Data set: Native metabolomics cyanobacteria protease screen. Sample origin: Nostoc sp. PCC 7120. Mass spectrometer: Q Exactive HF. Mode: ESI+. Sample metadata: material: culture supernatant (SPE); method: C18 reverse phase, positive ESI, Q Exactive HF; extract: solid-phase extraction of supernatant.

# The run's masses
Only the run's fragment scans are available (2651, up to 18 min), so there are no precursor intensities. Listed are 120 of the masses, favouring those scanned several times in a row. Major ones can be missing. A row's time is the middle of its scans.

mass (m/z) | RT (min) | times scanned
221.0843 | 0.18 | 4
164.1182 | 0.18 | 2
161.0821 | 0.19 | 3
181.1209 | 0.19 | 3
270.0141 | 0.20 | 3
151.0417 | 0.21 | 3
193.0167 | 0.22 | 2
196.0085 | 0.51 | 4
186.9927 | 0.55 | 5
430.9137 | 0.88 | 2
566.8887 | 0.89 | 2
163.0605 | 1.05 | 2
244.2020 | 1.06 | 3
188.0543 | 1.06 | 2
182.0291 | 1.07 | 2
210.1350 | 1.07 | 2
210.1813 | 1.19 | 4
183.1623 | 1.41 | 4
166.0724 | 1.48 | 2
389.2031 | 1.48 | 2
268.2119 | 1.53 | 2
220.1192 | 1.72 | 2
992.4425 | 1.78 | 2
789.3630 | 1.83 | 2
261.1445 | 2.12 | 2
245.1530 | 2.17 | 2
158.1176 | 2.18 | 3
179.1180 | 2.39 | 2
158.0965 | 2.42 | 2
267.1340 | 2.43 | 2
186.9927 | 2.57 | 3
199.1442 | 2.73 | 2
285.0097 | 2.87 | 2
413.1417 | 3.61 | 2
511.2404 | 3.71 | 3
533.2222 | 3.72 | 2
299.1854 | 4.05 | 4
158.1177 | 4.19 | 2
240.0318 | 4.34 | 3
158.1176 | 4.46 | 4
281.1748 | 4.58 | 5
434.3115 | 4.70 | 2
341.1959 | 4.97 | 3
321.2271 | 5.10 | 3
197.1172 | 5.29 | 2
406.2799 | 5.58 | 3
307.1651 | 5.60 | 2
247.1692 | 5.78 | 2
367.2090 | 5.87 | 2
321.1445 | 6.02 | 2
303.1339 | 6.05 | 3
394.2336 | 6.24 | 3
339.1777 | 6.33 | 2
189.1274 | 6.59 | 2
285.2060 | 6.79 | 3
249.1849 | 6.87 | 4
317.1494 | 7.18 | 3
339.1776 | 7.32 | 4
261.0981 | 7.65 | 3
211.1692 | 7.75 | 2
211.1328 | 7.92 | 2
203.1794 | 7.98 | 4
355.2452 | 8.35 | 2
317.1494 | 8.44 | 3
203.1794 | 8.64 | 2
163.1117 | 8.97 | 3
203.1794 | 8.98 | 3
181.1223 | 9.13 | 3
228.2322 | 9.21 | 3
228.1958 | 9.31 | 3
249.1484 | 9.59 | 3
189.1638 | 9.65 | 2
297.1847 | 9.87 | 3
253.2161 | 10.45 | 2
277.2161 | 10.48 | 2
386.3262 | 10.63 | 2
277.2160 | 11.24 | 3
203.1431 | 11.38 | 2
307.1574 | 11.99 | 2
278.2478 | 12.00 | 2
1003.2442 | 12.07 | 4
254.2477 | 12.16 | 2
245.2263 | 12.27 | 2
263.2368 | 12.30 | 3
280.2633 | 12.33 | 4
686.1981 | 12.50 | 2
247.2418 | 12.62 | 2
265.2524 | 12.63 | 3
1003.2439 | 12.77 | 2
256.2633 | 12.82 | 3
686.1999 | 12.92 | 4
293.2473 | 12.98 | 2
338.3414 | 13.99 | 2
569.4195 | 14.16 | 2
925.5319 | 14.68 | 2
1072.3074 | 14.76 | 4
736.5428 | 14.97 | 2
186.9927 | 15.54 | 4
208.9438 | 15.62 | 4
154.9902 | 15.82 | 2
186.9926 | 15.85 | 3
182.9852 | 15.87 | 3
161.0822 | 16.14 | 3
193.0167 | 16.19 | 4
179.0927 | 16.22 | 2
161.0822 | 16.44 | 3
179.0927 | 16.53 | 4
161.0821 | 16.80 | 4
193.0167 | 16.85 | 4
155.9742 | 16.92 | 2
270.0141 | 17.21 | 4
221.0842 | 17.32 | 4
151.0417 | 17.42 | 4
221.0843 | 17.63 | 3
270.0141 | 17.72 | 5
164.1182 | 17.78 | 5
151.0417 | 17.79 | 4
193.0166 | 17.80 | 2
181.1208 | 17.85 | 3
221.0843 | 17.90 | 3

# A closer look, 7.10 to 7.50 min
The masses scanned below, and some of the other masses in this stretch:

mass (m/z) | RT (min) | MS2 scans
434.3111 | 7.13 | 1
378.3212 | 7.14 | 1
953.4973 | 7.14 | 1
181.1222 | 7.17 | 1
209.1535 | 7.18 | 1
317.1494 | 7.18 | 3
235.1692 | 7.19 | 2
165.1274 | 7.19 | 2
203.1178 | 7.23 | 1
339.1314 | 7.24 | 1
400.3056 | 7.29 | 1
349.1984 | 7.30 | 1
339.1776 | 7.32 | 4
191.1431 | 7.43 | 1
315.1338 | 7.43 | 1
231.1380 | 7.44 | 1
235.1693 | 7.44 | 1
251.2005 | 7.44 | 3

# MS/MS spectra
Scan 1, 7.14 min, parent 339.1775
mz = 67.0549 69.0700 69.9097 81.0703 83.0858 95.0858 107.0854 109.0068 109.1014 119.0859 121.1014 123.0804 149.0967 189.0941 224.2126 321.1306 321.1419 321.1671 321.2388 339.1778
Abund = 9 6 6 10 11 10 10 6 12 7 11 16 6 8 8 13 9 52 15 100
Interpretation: Formula candidates: C16H28NaO6+ 0.25; C22H27OS+ 0.14. Mass differences fit H2O to 321.1671. Low-mass fragments fit 149.0967 C10H13O+, 123.0804 C8H11O+, 121.1014 C9H13+, 119.0859 C9H11+, 109.1014 C8H13+, 107.0854 C8H11+, 95.0858 C7H11+, 83.0858 C6H11+, 81.0703 C6H9+, 69.0700 C5H9+.

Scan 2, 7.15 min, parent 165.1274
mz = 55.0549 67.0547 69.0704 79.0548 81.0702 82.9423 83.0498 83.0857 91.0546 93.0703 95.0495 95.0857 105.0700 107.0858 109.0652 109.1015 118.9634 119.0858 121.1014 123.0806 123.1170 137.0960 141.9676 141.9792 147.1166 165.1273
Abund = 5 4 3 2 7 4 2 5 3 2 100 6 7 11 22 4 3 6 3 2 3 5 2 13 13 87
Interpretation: Ion formula C11H17O+; adduct and structure open. (p = 1.00).
Assigned peaks: 55.0549: C4H7+; 67.0547: C5H7+ loss of C6H10O; 81.0702: C6H9+ loss of C5H8O; 83.0857: C6H11+ loss of C5H6O; 95.0495: C6H7O+ loss of C5H10; 95.0857: C7H11+ loss of C4H6O; 105.0700: C8H9+ loss of C3H8O; 107.0858: C8H11+ loss of C3H6O; 109.0652: C7H9O+ loss of C4H8; 119.0858: C9H11+ loss of C2H6O; 137.0960: C9H13O+ loss of C2H4; 147.1166: C11H15+ loss of H2O; 165.1273: C11H17O+ precursor

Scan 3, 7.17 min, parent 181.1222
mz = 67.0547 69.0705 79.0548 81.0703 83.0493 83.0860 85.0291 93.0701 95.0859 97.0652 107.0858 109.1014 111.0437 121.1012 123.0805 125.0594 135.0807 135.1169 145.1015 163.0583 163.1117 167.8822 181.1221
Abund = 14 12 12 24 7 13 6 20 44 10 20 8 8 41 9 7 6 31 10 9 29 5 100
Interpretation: Likely Dihydroactinidiolide, CC1(C)CCCC2(C)OC(=O)C=C12 (C11H16O2, [M+H]+). (p = 0.79). Class: Benzofurans.
Possible structures for C11H16O2 [M+H]+ (probability): Dihydroactinidiolide, CC1(C)CCCC2(C)OC(=O)C=C12 (79%); not listed (21%)
Assigned peaks: 67.0547: C5H7+; 69.0705: C5H9+; 79.0548: C6H7+; 81.0703: C6H9+; 83.0493: C5H7O+ loss of C6H10O; 83.0860: C6H11+ loss of C5H6O2; 85.0291: C4H5O2+ loss of C7H12; 93.0701: C7H9+ loss of C4H8O2; 95.0859: C7H11+ loss of C4H6O2; 97.0652: C6H9O+ loss of C5H8O; 107.0858: C8H11+ loss of C3H6O2; 109.1014: C8H13+ loss of C3H4O2; 111.0437: C6H7O2+ loss of C5H10; 121.1012: C9H13+ loss of C2H4O2; 123.0805: C8H11O+ loss of C3H6O; 125.0594: C7H9O2+ loss of C4H8; 135.0807: C9H11O+ loss of C2H6O; 135.1169: C10H15+ loss of CH2O2; 145.1015: C11H13+ loss of 2 H2O; 163.1117: C11H15O+ loss of H2O; 181.1221: C11H17O2+ precursor

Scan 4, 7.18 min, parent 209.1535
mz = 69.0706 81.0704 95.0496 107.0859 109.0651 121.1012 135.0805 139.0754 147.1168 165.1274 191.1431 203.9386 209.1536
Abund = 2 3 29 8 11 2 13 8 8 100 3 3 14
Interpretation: Ion formula C13H21O2+; adduct and structure open. (p = 0.99).
Assigned peaks: 95.0496: C6H7O+; 107.0859: C8H11+; 109.0651: C7H9O+; 135.0805: C9H11O+ loss of C4H10O; 139.0754: C8H11O2+ loss of C5H10; 147.1168: C11H15+ loss of C2H6O2; 165.1274: C11H17O+ loss of C2H4O; 209.1536: C13H21O2+ precursor

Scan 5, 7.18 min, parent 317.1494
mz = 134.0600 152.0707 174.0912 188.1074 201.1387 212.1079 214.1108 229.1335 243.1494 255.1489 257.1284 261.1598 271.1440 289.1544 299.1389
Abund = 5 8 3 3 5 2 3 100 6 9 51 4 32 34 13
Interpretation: C17H21N2O4+; most likely C17H20N2O4 as [M+H]+. No structure assigned. (p = 0.86).
Possible structures for C17H20N2O4 [M+H]+ (probability): CCC1=C(C)C(=O)NC1=Cc1[nH]c(C=O)c(CCC(=O)O)c1C (in silico) (11%); CCC1=C(C)C(=Cc2[nH]c(C=O)c(CCC(=O)O)c2C)NC1=O (in silico) (5%); not listed (84%)
Assigned peaks: 134.0600: C8H8NO+; 152.0707: C8H10NO2+; 201.1387: C13H17N2+; 229.1335: C14H17N2O+ loss of C3H4O3; 243.1494: C15H19N2O+ loss of C2H2O3; 255.1489: C16H19N2O+ loss of CH2O3; 257.1284: C15H17N2O2+ loss of C2H4O2; 271.1440: C16H19N2O2+ loss of CH2O2; 289.1544: C16H21N2O3+ loss of CO; 299.1389: C17H19N2O3+ loss of H2O

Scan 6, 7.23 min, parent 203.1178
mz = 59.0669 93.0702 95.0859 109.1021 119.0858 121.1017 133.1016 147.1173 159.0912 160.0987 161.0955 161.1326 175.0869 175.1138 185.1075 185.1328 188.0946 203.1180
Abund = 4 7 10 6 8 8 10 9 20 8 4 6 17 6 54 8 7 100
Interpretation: Best ion formula, uncertain: C12H15N2O+. (p = 0.74).
Assigned peaks: 93.0702: C7H9+; 95.0859: C7H11+; 109.1021: C8H13+ loss of C4H2N2O; 119.0858: C9H11+ loss of C3H4N2O; 121.1017: C9H13+ loss of C3H2N2O; 133.1016: C10H13+ loss of C2H2N2O; 147.1173: C11H15+ loss of CN2O; 159.0912: C10H11N2+ loss of C2H4O; 175.0869: C10H11N2O+ loss of C2H4; 185.1075: C12H13N2+ loss of H2O; 188.0946: C11H12N2O+•; 203.1180: C12H15N2O+ precursor

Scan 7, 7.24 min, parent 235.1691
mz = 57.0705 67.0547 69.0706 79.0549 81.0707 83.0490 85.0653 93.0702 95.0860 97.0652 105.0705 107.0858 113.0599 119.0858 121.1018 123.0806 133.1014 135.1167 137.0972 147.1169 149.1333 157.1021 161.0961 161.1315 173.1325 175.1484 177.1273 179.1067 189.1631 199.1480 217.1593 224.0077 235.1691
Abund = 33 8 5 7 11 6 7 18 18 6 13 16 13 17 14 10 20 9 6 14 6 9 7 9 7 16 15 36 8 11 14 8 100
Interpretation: Ion formula C15H23O2+; adduct and structure open. (p = 1.00).
Assigned peaks: 57.0705: C4H9+; 67.0547: C5H7+; 69.0706: C5H9+; 79.0549: C6H7+; 81.0707: C6H9+; 83.0490: C5H7O+; 85.0653: C5H9O+; 93.0702: C7H9+; 95.0860: C7H11+; 97.0652: C6H9O+; 105.0705: C8H9+; 107.0858: C8H11+; 113.0599: C6H9O2+; 119.0858: C9H11+; 121.1018: C9H13+; 123.0806: C8H11O+; 133.1014: C10H13+; 135.1167: C10H15+; 137.0972: C9H13O+ loss of C6H10O; 147.1169: C11H15+ loss of C4H8O2; 149.1333: C11H17+ loss of C4H6O2; 157.1021: C12H13+; 161.0961: C11H13O+ loss of C4H10O; 173.1325: C13H17+ loss of C2H6O2; 175.1484: C13H19+ loss of C2H4O2; 177.1273: C12H17O+ loss of C3H6O; 179.1067: C11H15O2+ loss of C4H8; 199.1480: C15H19+ loss of 2 H2O; 217.1593: C15H21O+ loss of H2O; 235.1691: C15H23O2+ precursor

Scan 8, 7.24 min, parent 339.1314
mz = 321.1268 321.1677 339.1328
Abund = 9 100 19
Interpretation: Elutes with scan 5, and together they fit one molecule, C17H20N2O4, as [M+H]+ there and [M+Na]+ here. That would make the ion C17H20N2NaO4+.

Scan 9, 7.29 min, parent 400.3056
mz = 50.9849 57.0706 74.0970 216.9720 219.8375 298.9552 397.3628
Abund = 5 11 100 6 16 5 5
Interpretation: Ion formula C22H42NO5+; adduct and structure open. (p = 0.92).
Assigned peaks: 57.0706: C4H9+; 74.0970: C4H12N+

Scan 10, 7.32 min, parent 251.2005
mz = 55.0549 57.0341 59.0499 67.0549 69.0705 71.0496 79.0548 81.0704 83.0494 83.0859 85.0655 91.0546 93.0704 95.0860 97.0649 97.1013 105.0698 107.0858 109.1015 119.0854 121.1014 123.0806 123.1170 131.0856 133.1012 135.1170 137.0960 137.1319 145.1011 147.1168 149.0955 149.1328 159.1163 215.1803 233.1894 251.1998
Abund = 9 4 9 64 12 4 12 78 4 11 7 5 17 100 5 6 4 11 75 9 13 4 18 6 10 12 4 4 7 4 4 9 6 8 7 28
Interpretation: Ion formula C16H27O2+; adduct and structure open. (p = 1.00). Class: Fatty Acyls.
Assigned peaks: 55.0549: C4H7+; 57.0341: C3H5O+; 59.0499: C3H7O+; 67.0549: C5H7+; 69.0705: C5H9+; 71.0496: C4H7O+; 79.0548: C6H7+; 81.0704: C6H9+; 83.0859: C6H11+; 85.0655: C5H9O+; 91.0546: C7H7+; 93.0704: C7H9+; 95.0860: C7H11+; 97.0649: C6H9O+; 97.1013: C7H13+; 107.0858: C8H11+; 109.1015: C8H13+; 119.0854: C9H11+; 121.1014: C9H13+; 123.1170: C9H15+; 131.0856: C10H11+; 133.1012: C10H13+; 135.1170: C10H15+; 147.1168: C11H15+; 149.0955: C10H13O+; 149.1328: C11H17+; 215.1803: C16H23+ loss of 2 H2O; 251.1998: C16H27O2+ precursor

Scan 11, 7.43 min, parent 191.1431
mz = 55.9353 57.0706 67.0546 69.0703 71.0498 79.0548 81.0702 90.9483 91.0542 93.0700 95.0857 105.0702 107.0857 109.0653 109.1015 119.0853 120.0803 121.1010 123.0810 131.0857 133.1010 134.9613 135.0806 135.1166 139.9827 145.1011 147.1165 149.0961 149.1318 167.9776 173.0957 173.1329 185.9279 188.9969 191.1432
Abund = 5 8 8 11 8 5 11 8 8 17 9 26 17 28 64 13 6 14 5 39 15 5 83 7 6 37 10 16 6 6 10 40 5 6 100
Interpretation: Ion formula C13H19O+; adduct and structure open. (p = 1.00).
Assigned peaks: 57.0706: C4H9+; 67.0546: C5H7+; 69.0703: C5H9+; 71.0498: C4H7O+; 79.0548: C6H7+; 81.0702: C6H9+; 91.0542: C7H7+; 93.0700: C7H9+ loss of C6H10O; 95.0857: C7H11+ loss of C6H8O; 105.0702: C8H9+ loss of C5H10O; 107.0857: C8H11+ loss of C5H8O; 109.0653: C7H9O+ loss of C6H10; 109.1015: C8H13+ loss of C5H6O; 119.0853: C9H11+ loss of C4H8O; 121.1010: C9H13+ loss of C4H6O; 123.0810: C8H11O+ loss of C5H8; 131.0857: C10H11+ loss of C3H8O; 133.1010: C10H13+ loss of C3H6O; 135.0806: C9H11O+ loss of C4H8; 135.1166: C10H15+ loss of C3H4O; 145.1011: C11H13+ loss of C2H6O; 147.1165: C11H15+ loss of C2H4O; 149.0961: C10H13O+ loss of C3H6; 149.1318: C11H17+ loss of C2H2O; 173.1329: C13H17+ loss of H2O; 191.1432: C13H19O+ precursor

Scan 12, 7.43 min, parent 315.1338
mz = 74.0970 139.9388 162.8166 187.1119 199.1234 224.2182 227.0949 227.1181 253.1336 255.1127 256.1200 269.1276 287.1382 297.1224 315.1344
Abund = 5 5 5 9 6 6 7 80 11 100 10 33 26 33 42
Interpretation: C17H19N2O4+; most likely C17H18N2O4 as [M+H]+. No structure assigned. (p = 0.97).
Assigned peaks: 74.0970: C4H12N+; 187.1119: C13H15O+; 199.1234: C13H15N2+; 227.1181: C14H15N2O+ loss of C3H4O3; 253.1336: C16H17N2O+ loss of CH2O3; 255.1127: C15H15N2O2+ loss of C2H4O2; 315.1344: C17H19N2O4+ precursor

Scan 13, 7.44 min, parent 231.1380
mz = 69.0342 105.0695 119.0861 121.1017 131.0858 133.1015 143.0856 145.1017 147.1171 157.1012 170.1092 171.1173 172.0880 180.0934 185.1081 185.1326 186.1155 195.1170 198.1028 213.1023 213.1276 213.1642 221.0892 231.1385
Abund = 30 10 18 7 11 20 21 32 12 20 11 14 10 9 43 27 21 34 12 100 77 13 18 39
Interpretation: Ion formula C15H19O2+; adduct and structure open. (p = 0.98).
Assigned peaks: 69.0342: C4H5O+; 105.0695: C8H9+; 119.0861: C9H11+; 121.1017: C9H13+; 131.0858: C10H11+; 133.1015: C10H13+ loss of C5H6O2; 143.0856: C11H11+ loss of C4H8O2; 145.1017: C11H13+ loss of C4H6O2; 147.1171: C11H15+ loss of C4H4O2; 157.1012: C12H13+ loss of C3H6O2; 170.1092: C13H14+•; 171.1173: C13H15+ loss of C2H4O2; 172.0880: C12H12O+•; 185.1326: C14H17+ loss of CH2O2; 195.1170: C15H15+ loss of 2 H2O; 213.1276: C15H17O+ loss of H2O; 231.1385: C15H19O2+ precursor

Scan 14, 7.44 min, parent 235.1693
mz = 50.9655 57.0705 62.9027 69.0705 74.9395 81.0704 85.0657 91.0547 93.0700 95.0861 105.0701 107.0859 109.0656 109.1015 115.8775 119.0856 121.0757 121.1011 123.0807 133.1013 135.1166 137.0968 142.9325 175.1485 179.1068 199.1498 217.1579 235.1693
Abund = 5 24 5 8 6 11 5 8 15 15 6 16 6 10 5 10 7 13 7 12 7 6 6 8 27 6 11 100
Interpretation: C15H23O2+; most likely C15H22O2 as [M+H]+. No structure assigned. (p = 0.70).
Assigned peaks: 57.0705: C4H9+; 69.0705: C5H9+; 81.0704: C6H9+; 85.0657: C5H9O+; 91.0547: C7H7+; 93.0700: C7H9+; 95.0861: C7H11+; 105.0701: C8H9+; 107.0859: C8H11+; 109.0656: C7H9O+; 109.1015: C8H13+; 119.0856: C9H11+; 121.1011: C9H13+; 123.0807: C8H11O+; 133.1013: C10H13+; 135.1166: C10H15+; 137.0968: C9H13O+ loss of C6H10O; 175.1485: C13H19+ loss of C2H4O2; 179.1068: C11H15O2+ loss of C4H8; 235.1693: C15H23O2+ precursor

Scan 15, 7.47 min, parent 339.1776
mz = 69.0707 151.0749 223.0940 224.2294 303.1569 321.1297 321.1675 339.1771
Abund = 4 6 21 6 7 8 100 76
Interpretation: Best ion formula, uncertain: C16H28NaO6+. (p = 0.85).
Assigned peaks: 69.0707: C5H9+; 151.0749: C9H11O2+; 223.0940: C10H16NaO4+; 321.1675: C16H26NaO5+ loss of H2O; 339.1771: C16H28NaO6+ precursor

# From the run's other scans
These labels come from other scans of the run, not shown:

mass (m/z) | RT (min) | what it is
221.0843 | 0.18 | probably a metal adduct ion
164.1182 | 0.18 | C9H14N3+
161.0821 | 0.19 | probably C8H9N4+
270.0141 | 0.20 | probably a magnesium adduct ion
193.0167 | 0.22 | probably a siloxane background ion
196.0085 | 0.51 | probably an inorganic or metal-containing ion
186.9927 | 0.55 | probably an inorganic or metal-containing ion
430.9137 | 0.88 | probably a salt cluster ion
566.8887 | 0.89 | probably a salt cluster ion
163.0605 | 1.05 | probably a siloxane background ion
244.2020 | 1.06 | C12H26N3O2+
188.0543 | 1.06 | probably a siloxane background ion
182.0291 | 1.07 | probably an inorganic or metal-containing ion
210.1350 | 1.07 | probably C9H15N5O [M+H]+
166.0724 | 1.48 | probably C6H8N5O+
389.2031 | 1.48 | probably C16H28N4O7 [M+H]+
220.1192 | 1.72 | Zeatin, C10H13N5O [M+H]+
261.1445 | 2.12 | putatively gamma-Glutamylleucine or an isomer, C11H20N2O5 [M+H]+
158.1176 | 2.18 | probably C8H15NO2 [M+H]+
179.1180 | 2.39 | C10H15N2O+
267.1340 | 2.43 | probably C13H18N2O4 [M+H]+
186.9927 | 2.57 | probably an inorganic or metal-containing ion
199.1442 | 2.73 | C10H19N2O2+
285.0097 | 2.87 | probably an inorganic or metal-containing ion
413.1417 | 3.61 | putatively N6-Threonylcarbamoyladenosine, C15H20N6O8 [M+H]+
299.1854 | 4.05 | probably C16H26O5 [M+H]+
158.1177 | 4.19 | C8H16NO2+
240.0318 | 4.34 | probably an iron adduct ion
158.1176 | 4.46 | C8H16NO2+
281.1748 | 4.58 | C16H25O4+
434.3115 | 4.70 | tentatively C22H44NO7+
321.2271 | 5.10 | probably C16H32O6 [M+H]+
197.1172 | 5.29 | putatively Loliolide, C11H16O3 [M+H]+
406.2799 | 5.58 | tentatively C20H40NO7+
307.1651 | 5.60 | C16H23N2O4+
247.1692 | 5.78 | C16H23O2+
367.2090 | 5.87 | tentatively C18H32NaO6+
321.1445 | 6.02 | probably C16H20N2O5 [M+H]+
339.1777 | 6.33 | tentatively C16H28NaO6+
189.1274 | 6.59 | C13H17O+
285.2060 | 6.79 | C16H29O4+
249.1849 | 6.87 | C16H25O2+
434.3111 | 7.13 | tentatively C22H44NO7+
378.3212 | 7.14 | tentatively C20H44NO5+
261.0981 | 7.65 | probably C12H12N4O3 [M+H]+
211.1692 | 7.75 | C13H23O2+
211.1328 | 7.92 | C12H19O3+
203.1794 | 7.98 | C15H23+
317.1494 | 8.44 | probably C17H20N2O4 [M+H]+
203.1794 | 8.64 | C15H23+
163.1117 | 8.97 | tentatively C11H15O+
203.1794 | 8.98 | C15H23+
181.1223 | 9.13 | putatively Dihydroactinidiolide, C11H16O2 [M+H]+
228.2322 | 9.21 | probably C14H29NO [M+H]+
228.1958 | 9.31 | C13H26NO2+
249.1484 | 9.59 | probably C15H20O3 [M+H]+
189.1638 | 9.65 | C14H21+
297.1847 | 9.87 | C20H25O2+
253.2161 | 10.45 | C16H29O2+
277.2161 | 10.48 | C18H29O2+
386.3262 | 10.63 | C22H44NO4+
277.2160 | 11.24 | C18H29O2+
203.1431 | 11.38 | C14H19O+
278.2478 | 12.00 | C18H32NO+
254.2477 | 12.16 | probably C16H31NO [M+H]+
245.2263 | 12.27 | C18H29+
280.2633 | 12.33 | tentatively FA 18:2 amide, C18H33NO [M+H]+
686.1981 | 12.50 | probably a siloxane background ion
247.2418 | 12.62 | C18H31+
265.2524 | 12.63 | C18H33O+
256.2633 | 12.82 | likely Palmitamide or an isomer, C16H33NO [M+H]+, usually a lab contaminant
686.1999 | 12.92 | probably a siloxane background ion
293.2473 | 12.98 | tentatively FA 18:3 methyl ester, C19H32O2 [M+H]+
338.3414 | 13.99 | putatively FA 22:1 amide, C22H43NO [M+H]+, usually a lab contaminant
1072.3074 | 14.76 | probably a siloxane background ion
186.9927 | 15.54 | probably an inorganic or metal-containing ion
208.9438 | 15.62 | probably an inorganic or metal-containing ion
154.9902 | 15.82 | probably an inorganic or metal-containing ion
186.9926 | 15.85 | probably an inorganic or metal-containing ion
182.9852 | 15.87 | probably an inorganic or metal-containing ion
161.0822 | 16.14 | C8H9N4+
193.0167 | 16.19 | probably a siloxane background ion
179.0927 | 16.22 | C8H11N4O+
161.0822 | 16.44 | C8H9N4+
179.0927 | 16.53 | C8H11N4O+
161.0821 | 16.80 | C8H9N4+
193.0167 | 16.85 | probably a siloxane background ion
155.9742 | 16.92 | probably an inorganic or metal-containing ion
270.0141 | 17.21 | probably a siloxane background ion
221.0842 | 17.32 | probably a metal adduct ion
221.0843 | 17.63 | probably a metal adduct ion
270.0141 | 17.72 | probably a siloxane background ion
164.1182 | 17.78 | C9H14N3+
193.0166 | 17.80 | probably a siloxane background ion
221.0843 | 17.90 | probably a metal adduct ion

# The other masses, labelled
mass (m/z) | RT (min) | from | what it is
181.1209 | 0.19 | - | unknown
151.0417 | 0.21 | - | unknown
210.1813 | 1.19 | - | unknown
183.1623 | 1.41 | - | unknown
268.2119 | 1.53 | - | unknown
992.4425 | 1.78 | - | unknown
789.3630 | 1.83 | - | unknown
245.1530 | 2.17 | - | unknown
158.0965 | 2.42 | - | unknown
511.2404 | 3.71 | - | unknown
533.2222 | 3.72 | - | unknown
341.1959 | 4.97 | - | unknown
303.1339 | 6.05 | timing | probably [M+H-H2O]+ of the molecule that gives 321.1445 (C16H20N2O5)
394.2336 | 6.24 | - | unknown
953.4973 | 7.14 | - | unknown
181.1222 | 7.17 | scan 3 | likely Dihydroactinidiolide, C11H16O2 [M+H]+
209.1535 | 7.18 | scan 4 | C13H21O2+
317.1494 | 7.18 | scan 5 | probably C17H20N2O4 [M+H]+
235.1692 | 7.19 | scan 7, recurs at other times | C15H23O2+ (perhaps background, or a peak's tail)
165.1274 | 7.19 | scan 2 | C11H17O+
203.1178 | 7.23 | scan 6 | tentatively C12H15N2O+
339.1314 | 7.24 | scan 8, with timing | probably [M+Na]+ of the molecule that gives 317.1494 (C17H20N2O4)
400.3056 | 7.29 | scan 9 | C22H42NO5+
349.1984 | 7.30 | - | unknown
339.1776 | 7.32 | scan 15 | tentatively C16H28NaO6+
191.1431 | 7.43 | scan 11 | C13H19O+
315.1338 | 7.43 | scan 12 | probably C17H18N2O4 [M+H]+
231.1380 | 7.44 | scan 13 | C15H19O2+
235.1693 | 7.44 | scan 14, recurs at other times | probably C15H22O2 [M+H]+ (perhaps background, or a peak's tail)
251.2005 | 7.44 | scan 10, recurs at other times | C16H27O2+ (perhaps background, or a peak's tail)
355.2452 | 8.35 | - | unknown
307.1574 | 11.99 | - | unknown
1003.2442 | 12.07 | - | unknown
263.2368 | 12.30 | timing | probably [M+H-NH3]+ of the molecule that gives 280.2633 (tentatively FA 18:2 amide)
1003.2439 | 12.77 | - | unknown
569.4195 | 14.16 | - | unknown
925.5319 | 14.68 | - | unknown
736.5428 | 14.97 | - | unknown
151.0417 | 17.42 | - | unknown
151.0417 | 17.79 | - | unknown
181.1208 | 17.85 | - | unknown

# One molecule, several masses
- At 6.02 min, 2 masses probably come from one molecule, C16H20N2O5: 321.1445 [M+H]+ and 303.1339 [M+H-H2O]+.
- At 7.18 min, 2 masses probably come from one molecule, C17H20N2O4: 317.1494 [M+H]+ and 339.1314 [M+Na]+.
- At 12.33 min, 2 masses probably come from one molecule, tentatively FA 18:2 amide (C18H33NO): 280.2633 [M+H]+ and 263.2368 [M+H-NH3]+.